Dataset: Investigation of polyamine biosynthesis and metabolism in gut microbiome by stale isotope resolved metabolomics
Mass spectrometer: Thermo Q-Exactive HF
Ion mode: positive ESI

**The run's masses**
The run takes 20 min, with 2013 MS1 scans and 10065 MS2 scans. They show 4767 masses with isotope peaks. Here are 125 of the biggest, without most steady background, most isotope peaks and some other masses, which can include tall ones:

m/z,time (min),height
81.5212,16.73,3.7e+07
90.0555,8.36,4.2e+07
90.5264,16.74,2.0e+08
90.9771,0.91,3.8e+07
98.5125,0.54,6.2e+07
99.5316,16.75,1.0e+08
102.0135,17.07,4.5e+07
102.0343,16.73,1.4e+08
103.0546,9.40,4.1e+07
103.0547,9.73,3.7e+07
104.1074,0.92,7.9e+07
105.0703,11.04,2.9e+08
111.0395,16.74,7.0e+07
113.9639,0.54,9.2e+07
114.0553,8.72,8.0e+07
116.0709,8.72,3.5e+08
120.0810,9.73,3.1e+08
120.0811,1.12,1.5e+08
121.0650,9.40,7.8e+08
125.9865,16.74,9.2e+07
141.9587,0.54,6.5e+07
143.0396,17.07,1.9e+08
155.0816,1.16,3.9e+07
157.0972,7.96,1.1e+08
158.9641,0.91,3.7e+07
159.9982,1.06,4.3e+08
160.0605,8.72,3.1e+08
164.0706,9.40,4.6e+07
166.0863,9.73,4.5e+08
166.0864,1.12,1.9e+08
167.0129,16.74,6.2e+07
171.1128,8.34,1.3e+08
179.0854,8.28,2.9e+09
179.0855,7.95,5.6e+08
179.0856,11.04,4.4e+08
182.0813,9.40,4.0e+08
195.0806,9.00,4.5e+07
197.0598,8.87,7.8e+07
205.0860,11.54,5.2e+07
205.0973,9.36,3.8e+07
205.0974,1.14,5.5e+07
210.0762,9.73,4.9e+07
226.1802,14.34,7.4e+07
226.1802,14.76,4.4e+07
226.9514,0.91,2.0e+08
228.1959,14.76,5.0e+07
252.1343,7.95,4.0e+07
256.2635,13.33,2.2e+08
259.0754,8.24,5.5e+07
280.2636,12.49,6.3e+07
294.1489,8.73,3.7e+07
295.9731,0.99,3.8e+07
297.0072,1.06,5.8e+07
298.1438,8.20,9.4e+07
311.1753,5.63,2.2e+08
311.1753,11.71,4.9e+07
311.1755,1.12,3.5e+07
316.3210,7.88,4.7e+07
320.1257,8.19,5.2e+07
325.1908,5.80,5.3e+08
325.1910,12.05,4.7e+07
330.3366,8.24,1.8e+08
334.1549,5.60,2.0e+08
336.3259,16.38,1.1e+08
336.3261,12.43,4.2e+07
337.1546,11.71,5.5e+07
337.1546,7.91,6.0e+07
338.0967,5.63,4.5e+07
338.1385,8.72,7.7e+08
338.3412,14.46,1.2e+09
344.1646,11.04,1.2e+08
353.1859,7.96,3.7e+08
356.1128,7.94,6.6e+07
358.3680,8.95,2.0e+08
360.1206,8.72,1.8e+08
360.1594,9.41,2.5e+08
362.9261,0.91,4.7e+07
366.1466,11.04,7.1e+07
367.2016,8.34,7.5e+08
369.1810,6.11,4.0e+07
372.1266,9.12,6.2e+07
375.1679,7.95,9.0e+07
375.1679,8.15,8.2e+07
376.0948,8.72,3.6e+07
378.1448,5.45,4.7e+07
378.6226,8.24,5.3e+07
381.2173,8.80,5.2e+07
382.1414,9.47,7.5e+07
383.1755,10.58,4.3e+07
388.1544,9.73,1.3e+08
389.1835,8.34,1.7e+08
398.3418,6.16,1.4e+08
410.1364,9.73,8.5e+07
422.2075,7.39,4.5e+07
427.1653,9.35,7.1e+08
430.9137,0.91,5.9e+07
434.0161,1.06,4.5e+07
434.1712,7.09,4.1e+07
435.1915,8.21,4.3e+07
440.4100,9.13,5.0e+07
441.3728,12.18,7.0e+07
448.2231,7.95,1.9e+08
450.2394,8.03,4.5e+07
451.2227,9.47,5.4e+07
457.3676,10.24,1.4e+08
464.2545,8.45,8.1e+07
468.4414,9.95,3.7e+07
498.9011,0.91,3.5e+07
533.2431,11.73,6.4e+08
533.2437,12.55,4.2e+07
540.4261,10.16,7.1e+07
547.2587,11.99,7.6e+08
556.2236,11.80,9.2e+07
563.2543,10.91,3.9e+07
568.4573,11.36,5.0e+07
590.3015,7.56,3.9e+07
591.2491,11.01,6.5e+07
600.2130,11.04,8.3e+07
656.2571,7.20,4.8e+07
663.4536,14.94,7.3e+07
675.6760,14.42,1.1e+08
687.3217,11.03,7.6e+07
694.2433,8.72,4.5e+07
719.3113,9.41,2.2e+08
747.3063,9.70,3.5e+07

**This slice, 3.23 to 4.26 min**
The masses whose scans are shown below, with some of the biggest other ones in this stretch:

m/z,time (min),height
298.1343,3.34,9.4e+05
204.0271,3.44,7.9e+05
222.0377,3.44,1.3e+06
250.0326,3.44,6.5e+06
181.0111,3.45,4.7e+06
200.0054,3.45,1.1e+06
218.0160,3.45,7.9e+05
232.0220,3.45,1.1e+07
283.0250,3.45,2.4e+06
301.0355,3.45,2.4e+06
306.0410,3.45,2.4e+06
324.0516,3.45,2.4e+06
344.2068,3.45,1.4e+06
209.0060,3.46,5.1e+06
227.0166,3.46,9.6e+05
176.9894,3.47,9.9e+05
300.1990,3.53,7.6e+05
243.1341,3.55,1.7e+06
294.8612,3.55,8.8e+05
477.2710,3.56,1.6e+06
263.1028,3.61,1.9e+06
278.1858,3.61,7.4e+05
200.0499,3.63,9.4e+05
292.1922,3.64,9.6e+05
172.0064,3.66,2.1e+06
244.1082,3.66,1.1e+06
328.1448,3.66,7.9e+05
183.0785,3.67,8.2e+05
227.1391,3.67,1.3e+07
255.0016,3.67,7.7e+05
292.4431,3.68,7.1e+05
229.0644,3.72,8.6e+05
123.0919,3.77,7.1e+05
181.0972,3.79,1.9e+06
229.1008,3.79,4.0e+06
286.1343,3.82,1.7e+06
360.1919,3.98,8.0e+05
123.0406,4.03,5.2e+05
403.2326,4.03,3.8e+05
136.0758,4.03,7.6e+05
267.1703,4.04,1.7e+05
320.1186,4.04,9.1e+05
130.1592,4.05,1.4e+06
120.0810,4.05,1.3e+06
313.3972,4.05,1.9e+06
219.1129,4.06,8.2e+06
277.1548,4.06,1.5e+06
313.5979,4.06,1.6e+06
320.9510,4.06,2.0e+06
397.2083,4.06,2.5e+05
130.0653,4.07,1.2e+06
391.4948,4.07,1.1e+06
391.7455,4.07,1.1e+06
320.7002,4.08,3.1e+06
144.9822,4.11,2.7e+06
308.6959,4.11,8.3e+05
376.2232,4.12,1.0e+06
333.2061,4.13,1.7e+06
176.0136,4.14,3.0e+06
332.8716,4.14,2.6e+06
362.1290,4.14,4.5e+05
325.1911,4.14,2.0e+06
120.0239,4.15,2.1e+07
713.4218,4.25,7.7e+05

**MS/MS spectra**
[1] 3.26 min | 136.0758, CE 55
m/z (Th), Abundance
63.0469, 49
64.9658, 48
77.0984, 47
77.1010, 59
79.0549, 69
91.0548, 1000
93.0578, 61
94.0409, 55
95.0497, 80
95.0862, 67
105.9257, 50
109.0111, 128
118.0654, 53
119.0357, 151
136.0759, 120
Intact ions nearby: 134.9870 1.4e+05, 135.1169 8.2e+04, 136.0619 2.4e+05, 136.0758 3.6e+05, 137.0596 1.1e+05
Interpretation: The ion is C8H10NO+. Estimated probability 1.00.
Peak formulas, by exact mass: m/z 136.0759 C8H10NO+ precursor | m/z 118.0654 C8H8N+ (loss of H2O) | m/z 95.0497 C6H7O+ (loss of C2H3N) | m/z 91.0548 C7H7+ (loss of CH3NO) | m/z 79.0549 C6H7+ (loss of C2H3NO)

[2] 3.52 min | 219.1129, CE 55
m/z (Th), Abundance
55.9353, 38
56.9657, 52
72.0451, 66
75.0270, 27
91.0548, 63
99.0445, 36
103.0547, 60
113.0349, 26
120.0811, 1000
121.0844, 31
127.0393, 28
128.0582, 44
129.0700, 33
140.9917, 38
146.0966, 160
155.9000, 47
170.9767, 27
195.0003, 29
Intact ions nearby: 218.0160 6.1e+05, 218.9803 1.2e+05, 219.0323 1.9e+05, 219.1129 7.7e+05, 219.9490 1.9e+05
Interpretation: Ion C12H15N2O2+, likely [M+H]+ of C12H14N2O2; structure open. Estimated probability 0.95. Likely class: Carboxylic acids and derivatives.
Chance of each structure for C12H14N2O2 [M+H]+: Cyclo(L-Phe-Ala), CC1NC(=O)C(Cc2ccccc2)NC1=O (45%) | none of these (55%)
Peak formulas, by exact mass: m/z 146.0966 C10H12N+ (loss of C2H3NO2) | m/z 120.0811 C8H10N+ (loss of C4H5NO2) | m/z 103.0547 C8H7+ | m/z 91.0548 C7H7+ | m/z 72.0451 C3H6NO+

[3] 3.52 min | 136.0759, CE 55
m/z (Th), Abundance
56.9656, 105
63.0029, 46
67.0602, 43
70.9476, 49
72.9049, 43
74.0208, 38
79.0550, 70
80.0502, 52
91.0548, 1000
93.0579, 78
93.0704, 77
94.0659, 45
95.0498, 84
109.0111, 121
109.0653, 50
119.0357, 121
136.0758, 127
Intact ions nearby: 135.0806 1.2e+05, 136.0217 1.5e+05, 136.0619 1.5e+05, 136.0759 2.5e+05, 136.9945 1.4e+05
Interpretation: The ion is C8H10NO+. Estimated probability 0.99.
Peak formulas, by exact mass: m/z 136.0758 C8H10NO+ precursor | m/z 109.0653 C7H9O+ (loss of HCN) | m/z 95.0498 C6H7O+ (loss of C2H3N) | m/z 94.0659 C6H8N+ (loss of C2H2O) | m/z 93.0704 C7H9+ (loss of HNCO) | m/z 91.0548 C7H7+ (loss of CH3NO) | m/z 80.0502 C5H6N+ (loss of C3H4O) | m/z 79.0550 C6H7+ (loss of C2H3NO)

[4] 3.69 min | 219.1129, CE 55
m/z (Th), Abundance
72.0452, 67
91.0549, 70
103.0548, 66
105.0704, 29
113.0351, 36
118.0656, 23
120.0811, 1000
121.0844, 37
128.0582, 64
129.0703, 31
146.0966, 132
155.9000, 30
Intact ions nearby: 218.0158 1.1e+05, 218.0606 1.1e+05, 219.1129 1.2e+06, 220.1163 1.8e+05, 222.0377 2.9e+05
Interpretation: Ion C12H15N2O2+, likely [M+H]+ of C12H14N2O2; structure open. Estimated probability 0.98. Likely class: Carboxylic acids and derivatives.
Chance of each structure for C12H14N2O2 [M+H]+: Cyclo(L-Phe-Ala), CC1NC(=O)C(Cc2ccccc2)NC1=O (45%) | none of these (55%)
Peak formulas, by exact mass: m/z 146.0966 C10H12N+ (loss of C2H3NO2) | m/z 120.0811 C8H10N+ (loss of C4H5NO2) | m/z 103.0548 C8H7+ | m/z 91.0549 C7H7+ | m/z 72.0452 C3H6NO+

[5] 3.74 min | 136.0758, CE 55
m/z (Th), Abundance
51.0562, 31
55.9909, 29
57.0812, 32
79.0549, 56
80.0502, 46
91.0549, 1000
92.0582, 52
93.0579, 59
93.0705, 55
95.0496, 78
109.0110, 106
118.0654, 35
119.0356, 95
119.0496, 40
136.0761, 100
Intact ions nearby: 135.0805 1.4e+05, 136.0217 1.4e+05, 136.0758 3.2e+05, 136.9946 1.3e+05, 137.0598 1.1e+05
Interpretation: The ion is C8H10NO+. Estimated probability 1.00.
Peak formulas, by exact mass: m/z 136.0761 C8H10NO+ precursor | m/z 95.0496 C6H7O+ (loss of C2H3N) | m/z 93.0705 C7H9+ (loss of HNCO) | m/z 91.0549 C7H7+ (loss of CH3NO) | m/z 80.0502 C5H6N+ (loss of C3H4O) | m/z 79.0549 C6H7+ (loss of C2H3NO)

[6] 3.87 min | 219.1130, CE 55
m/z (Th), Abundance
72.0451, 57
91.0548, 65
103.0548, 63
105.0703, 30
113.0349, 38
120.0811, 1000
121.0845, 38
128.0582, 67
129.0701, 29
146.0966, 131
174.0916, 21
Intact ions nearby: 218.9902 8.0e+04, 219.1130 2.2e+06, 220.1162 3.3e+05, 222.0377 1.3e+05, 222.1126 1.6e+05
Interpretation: Ion C12H15N2O2+, likely [M+H]+ of C12H14N2O2; structure open. Estimated probability 0.99. Likely class: Carboxylic acids and derivatives.
Chance of each structure for C12H14N2O2 [M+H]+: Cyclo(L-Phe-Ala), CC1NC(=O)C(Cc2ccccc2)NC1=O (45%) | none of these (55%)
Peak formulas, by exact mass: m/z 146.0966 C10H12N+ (loss of C2H3NO2) | m/z 120.0811 C8H10N+ (loss of C4H5NO2) | m/z 103.0548 C8H7+ | m/z 91.0548 C7H7+ | m/z 72.0451 C3H6NO+

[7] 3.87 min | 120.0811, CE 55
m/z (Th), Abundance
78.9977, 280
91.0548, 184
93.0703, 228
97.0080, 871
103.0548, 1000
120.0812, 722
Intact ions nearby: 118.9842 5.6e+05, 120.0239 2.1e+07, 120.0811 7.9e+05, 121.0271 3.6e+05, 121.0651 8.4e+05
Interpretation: The ion is C8H10N+. Estimated probability 1.00. Likely class: Organonitrogen compounds. May be an in-source fragment.
Peak formulas, by exact mass: m/z 120.0812 C8H10N+ precursor | m/z 103.0548 C8H7+ (loss of NH3) | m/z 93.0703 C7H9+ (loss of HCN) | m/z 91.0548 C7H7+ (loss of CH3N)

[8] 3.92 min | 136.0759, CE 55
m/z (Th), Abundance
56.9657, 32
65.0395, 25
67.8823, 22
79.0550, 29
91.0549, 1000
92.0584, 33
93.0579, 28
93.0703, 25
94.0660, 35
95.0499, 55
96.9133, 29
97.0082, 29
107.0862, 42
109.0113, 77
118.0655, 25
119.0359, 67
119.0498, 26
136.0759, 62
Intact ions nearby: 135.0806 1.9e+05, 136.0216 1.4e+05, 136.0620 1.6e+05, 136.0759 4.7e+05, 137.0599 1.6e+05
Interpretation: The ion is C8H10NO+. Estimated probability 1.00.
Peak formulas, by exact mass: m/z 136.0759 C8H10NO+ precursor | m/z 95.0499 C6H7O+ (loss of C2H3N) | m/z 91.0549 C7H7+ (loss of CH3NO)

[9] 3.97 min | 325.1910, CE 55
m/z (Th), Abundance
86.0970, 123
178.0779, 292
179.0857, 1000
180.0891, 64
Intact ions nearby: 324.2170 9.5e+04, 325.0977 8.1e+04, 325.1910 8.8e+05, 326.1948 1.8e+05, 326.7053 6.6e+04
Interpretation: The ion is C20H25N2O2+. Estimated probability 1.00. Likely class: Fluorenes.
Peak formulas, by exact mass: m/z 179.0857 C14H11+ | m/z 178.0779 C14H10+• | m/z 86.0970 C5H12N+

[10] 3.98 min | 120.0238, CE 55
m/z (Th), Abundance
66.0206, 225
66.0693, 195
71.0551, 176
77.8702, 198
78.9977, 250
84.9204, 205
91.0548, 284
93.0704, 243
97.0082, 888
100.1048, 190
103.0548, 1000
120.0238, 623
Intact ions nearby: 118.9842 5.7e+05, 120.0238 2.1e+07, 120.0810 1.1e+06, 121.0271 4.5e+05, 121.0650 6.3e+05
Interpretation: No confident match or formula.

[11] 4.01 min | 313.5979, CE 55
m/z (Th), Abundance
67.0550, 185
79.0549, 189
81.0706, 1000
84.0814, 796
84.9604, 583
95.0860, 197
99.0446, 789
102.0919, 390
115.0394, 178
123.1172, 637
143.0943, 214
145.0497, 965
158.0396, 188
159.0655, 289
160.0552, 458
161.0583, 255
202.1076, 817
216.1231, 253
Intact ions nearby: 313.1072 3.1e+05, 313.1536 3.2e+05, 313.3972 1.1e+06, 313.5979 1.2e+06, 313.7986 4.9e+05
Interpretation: Low-mass fragments fit 102.0919 C5H12NO+, 99.0446 C5H7O2+, 95.0860 C7H11+, 84.0814 C5H10N+, 81.0706 C6H9+, 79.0549 C6H7+, 67.0550 C5H7+. The spectrum may be mixed.

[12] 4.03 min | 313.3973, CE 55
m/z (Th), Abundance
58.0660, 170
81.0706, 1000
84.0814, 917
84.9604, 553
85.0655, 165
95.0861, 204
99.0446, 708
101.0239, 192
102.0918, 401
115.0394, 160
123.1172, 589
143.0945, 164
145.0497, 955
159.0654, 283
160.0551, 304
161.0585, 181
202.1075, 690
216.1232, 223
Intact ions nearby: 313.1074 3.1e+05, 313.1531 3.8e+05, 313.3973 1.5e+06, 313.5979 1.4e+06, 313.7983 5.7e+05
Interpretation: Low-mass fragments fit 102.0918 C5H12NO+, 101.0239 C4H5O3+, 99.0446 C5H7O2+, 95.0861 C7H11+, 85.0655 C5H9O+, 84.0814 C5H10N+, 81.0706 C6H9+. The spectrum may be mixed.

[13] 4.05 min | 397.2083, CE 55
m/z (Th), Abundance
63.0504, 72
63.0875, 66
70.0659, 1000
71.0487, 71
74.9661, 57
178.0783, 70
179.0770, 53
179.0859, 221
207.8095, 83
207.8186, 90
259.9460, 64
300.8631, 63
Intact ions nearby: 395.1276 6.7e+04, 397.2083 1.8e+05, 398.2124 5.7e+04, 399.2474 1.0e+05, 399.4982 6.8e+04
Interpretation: Ranked ion formulas (unconfirmed): C18H29N4O6+, score 0.19. Low-mass fragments fit 70.0659 C4H8N+.

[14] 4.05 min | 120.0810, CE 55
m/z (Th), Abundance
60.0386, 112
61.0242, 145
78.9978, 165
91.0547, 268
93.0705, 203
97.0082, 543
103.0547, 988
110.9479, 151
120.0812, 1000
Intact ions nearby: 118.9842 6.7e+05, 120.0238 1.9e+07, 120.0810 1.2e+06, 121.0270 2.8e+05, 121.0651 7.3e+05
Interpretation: The ion is C8H10N+. May be an in-source fragment. Estimated probability 0.98.
Peak formulas, by exact mass: m/z 120.0812 C8H10N+ precursor | m/z 103.0547 C8H7+ (loss of NH3) | m/z 93.0705 C7H9+ (loss of HCN) | m/z 91.0547 C7H7+ (loss of CH3N)

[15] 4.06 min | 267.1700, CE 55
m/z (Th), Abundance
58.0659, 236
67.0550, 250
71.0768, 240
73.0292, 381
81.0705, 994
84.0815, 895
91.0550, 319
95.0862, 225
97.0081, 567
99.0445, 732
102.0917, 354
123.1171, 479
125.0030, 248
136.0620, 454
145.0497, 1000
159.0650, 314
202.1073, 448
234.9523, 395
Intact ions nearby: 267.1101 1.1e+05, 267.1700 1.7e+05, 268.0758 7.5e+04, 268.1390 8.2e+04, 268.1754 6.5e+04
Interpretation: Low-mass fragments fit 123.1171 C9H15+, 102.0917 C5H12NO+, 99.0445 C5H7O2+, 95.0862 C7H11+, 91.0550 C7H7+, 84.0815 C5H10N+, 81.0705 C6H9+, 73.0292 C3H5O2+, 67.0550 C5H7+.

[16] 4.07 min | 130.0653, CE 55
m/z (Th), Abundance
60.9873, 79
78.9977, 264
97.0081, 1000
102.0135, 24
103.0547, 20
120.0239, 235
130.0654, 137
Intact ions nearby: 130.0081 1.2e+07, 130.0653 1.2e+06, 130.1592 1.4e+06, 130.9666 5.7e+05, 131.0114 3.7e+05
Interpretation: The ion is C9H8N+. Some main peaks are unassigned, so the spectrum may be mixed. The spectrum may be mixed.

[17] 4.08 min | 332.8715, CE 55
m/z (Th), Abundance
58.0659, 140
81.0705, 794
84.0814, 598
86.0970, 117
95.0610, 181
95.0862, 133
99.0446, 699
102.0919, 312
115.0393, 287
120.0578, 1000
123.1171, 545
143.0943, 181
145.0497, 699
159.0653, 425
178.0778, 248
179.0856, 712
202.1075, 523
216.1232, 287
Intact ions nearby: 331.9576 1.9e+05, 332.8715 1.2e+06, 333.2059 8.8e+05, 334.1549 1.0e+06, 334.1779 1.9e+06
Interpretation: Low-mass fragments fit 123.1171 C9H15+, 115.0393 C5H7O3+, 102.0919 C5H12NO+, 99.0446 C5H7O2+, 95.0862 C7H11+, 95.0610 C5H7N2+, 86.0970 C5H12N+, 84.0814 C5H10N+, 81.0705 C6H9+. The spectrum may be mixed.

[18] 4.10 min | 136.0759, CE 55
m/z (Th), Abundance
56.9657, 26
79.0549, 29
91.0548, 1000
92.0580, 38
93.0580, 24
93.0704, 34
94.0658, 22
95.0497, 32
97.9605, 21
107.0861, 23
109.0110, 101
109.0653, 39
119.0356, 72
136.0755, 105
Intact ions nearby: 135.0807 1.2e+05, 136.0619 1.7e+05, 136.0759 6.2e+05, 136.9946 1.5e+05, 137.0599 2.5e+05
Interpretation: The ion is C8H10NO+. Estimated probability 1.00.
Peak formulas, by exact mass: m/z 136.0755 C8H10NO+ precursor | m/z 91.0548 C7H7+ (loss of CH3NO)

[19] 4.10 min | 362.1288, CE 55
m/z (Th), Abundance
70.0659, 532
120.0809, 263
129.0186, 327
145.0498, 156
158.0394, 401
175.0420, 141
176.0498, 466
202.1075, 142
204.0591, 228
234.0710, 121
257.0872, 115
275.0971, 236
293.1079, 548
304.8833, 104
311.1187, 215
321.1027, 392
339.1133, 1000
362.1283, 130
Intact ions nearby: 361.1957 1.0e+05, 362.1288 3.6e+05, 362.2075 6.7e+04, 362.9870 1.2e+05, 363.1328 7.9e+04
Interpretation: Low-mass fragments fit 129.0186 C5H5O4+, 120.0809 C8H10N+, 70.0659 C4H8N+.

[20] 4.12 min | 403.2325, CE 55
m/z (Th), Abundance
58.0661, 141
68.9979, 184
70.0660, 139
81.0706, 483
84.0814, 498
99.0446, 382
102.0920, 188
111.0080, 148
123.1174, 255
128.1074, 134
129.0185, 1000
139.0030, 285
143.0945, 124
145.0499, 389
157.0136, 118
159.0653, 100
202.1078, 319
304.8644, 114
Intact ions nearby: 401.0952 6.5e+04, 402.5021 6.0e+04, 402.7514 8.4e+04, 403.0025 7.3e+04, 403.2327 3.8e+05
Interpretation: Low-mass fragments fit 157.0136 C6H5O5+, 145.0499 C6H9O4+, 129.0185 C5H5O4+, 128.1074 C7H14NO+, 123.1174 C9H15+, 111.0080 C5H3O3+, 102.0920 C5H12NO+, 99.0446 C5H7O2+, 84.0814 C5H10N+, 81.0706 C6H9+.

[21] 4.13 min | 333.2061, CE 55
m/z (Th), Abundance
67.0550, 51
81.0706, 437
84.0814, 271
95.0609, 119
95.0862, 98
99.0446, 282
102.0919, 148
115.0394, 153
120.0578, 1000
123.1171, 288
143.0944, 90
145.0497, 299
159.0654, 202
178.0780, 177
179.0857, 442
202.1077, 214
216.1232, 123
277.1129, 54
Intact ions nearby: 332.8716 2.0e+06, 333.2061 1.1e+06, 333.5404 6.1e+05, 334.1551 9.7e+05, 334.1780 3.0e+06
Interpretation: Low-mass fragments fit 123.1171 C9H15+, 115.0394 C5H7O3+, 102.0919 C5H12NO+, 99.0446 C5H7O2+, 95.0862 C7H11+, 95.0609 C5H7N2+, 84.0814 C5H10N+, 81.0706 C6H9+, 67.0550 C5H7+. The spectrum may be mixed.

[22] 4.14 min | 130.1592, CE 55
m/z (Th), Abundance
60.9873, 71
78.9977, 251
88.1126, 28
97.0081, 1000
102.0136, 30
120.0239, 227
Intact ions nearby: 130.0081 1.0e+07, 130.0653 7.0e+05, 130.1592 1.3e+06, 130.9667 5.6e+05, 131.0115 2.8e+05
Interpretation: Best ion formula, uncertain: C8H20N+. Some main peaks are unassigned, so the spectrum may be mixed. The spectrum may be mixed.

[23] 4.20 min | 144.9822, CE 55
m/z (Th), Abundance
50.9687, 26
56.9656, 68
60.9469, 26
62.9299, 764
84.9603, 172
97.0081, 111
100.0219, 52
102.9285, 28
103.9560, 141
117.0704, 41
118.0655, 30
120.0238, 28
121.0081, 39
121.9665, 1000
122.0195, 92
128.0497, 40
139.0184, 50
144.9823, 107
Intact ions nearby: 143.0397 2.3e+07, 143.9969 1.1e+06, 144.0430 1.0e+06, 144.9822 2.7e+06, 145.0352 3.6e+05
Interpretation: Reads as inorganic or metal-containing ion. Estimated probability 0.80.

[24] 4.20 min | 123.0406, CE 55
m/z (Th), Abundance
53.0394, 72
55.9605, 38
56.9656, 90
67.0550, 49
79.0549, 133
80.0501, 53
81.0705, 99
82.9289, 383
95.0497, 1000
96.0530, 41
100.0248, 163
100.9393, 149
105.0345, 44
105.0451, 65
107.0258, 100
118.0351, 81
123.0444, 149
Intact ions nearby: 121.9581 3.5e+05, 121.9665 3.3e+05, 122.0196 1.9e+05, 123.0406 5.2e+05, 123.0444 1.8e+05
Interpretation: Unknown.

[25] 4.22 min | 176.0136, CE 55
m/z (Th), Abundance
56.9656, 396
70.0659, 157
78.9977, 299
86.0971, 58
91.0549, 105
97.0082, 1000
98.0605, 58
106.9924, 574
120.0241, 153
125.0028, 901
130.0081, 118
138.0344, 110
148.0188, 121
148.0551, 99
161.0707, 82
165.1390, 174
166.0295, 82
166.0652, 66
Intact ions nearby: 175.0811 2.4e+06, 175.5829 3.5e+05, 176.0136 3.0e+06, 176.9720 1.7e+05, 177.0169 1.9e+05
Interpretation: Mass differences fit CO to 148.0188, CH2O2 to 130.0081.

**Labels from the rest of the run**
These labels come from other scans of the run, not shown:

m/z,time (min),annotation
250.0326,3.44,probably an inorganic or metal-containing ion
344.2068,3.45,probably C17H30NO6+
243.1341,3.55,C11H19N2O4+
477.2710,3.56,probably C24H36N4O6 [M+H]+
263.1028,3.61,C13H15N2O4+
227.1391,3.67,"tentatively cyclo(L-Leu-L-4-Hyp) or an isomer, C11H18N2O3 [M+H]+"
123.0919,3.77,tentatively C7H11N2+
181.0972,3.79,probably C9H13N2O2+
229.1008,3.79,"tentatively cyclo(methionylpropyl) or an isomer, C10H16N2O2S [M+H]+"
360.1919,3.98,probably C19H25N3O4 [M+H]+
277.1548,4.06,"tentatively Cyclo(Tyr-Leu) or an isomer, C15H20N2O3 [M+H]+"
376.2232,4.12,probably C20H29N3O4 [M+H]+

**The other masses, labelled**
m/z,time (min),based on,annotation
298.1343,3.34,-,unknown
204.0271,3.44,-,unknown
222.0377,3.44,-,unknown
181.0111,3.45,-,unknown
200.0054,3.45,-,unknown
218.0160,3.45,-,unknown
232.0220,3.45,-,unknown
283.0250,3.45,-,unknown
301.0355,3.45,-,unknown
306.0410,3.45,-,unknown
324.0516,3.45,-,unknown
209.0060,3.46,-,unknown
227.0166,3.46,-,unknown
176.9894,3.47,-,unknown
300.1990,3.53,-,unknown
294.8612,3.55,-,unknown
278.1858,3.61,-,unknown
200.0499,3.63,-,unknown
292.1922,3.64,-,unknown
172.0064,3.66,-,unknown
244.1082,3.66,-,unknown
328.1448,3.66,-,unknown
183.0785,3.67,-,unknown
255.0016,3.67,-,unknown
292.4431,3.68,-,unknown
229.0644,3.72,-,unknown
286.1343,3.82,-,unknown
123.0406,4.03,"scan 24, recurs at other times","unknown (perhaps background, or a peak's tail)"
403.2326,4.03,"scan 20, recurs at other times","unknown (perhaps background, or a peak's tail)"
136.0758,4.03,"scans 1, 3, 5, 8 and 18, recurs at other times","C8H10NO+ (perhaps background, or a peak's tail)"
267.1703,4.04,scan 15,unknown
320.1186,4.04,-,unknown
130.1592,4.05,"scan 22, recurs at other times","tentatively C8H20N+ (the spectrum may be mixed) (perhaps background, or a peak's tail)"
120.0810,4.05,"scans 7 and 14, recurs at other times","C8H10N+ (perhaps background, or a peak's tail)"
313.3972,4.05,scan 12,unknown
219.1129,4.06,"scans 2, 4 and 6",probably C12H14N2O2 [M+H]+
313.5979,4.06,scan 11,unknown
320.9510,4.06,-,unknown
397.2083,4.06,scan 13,unknown
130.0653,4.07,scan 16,probably C9H8N+ (the spectrum may be mixed)
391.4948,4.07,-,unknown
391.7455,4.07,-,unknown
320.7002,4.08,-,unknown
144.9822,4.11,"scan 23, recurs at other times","probably an inorganic or metal-containing ion (perhaps background, or a peak's tail)"
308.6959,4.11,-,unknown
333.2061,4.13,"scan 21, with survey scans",probably an isotope peak of 332.8716
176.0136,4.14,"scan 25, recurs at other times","unknown (perhaps background, or a peak's tail)"
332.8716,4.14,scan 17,unknown
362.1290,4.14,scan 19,unknown
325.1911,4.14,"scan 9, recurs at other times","C20H25N2O2+ (perhaps background, or a peak's tail)"
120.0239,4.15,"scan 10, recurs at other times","unknown (perhaps background, or a peak's tail)"
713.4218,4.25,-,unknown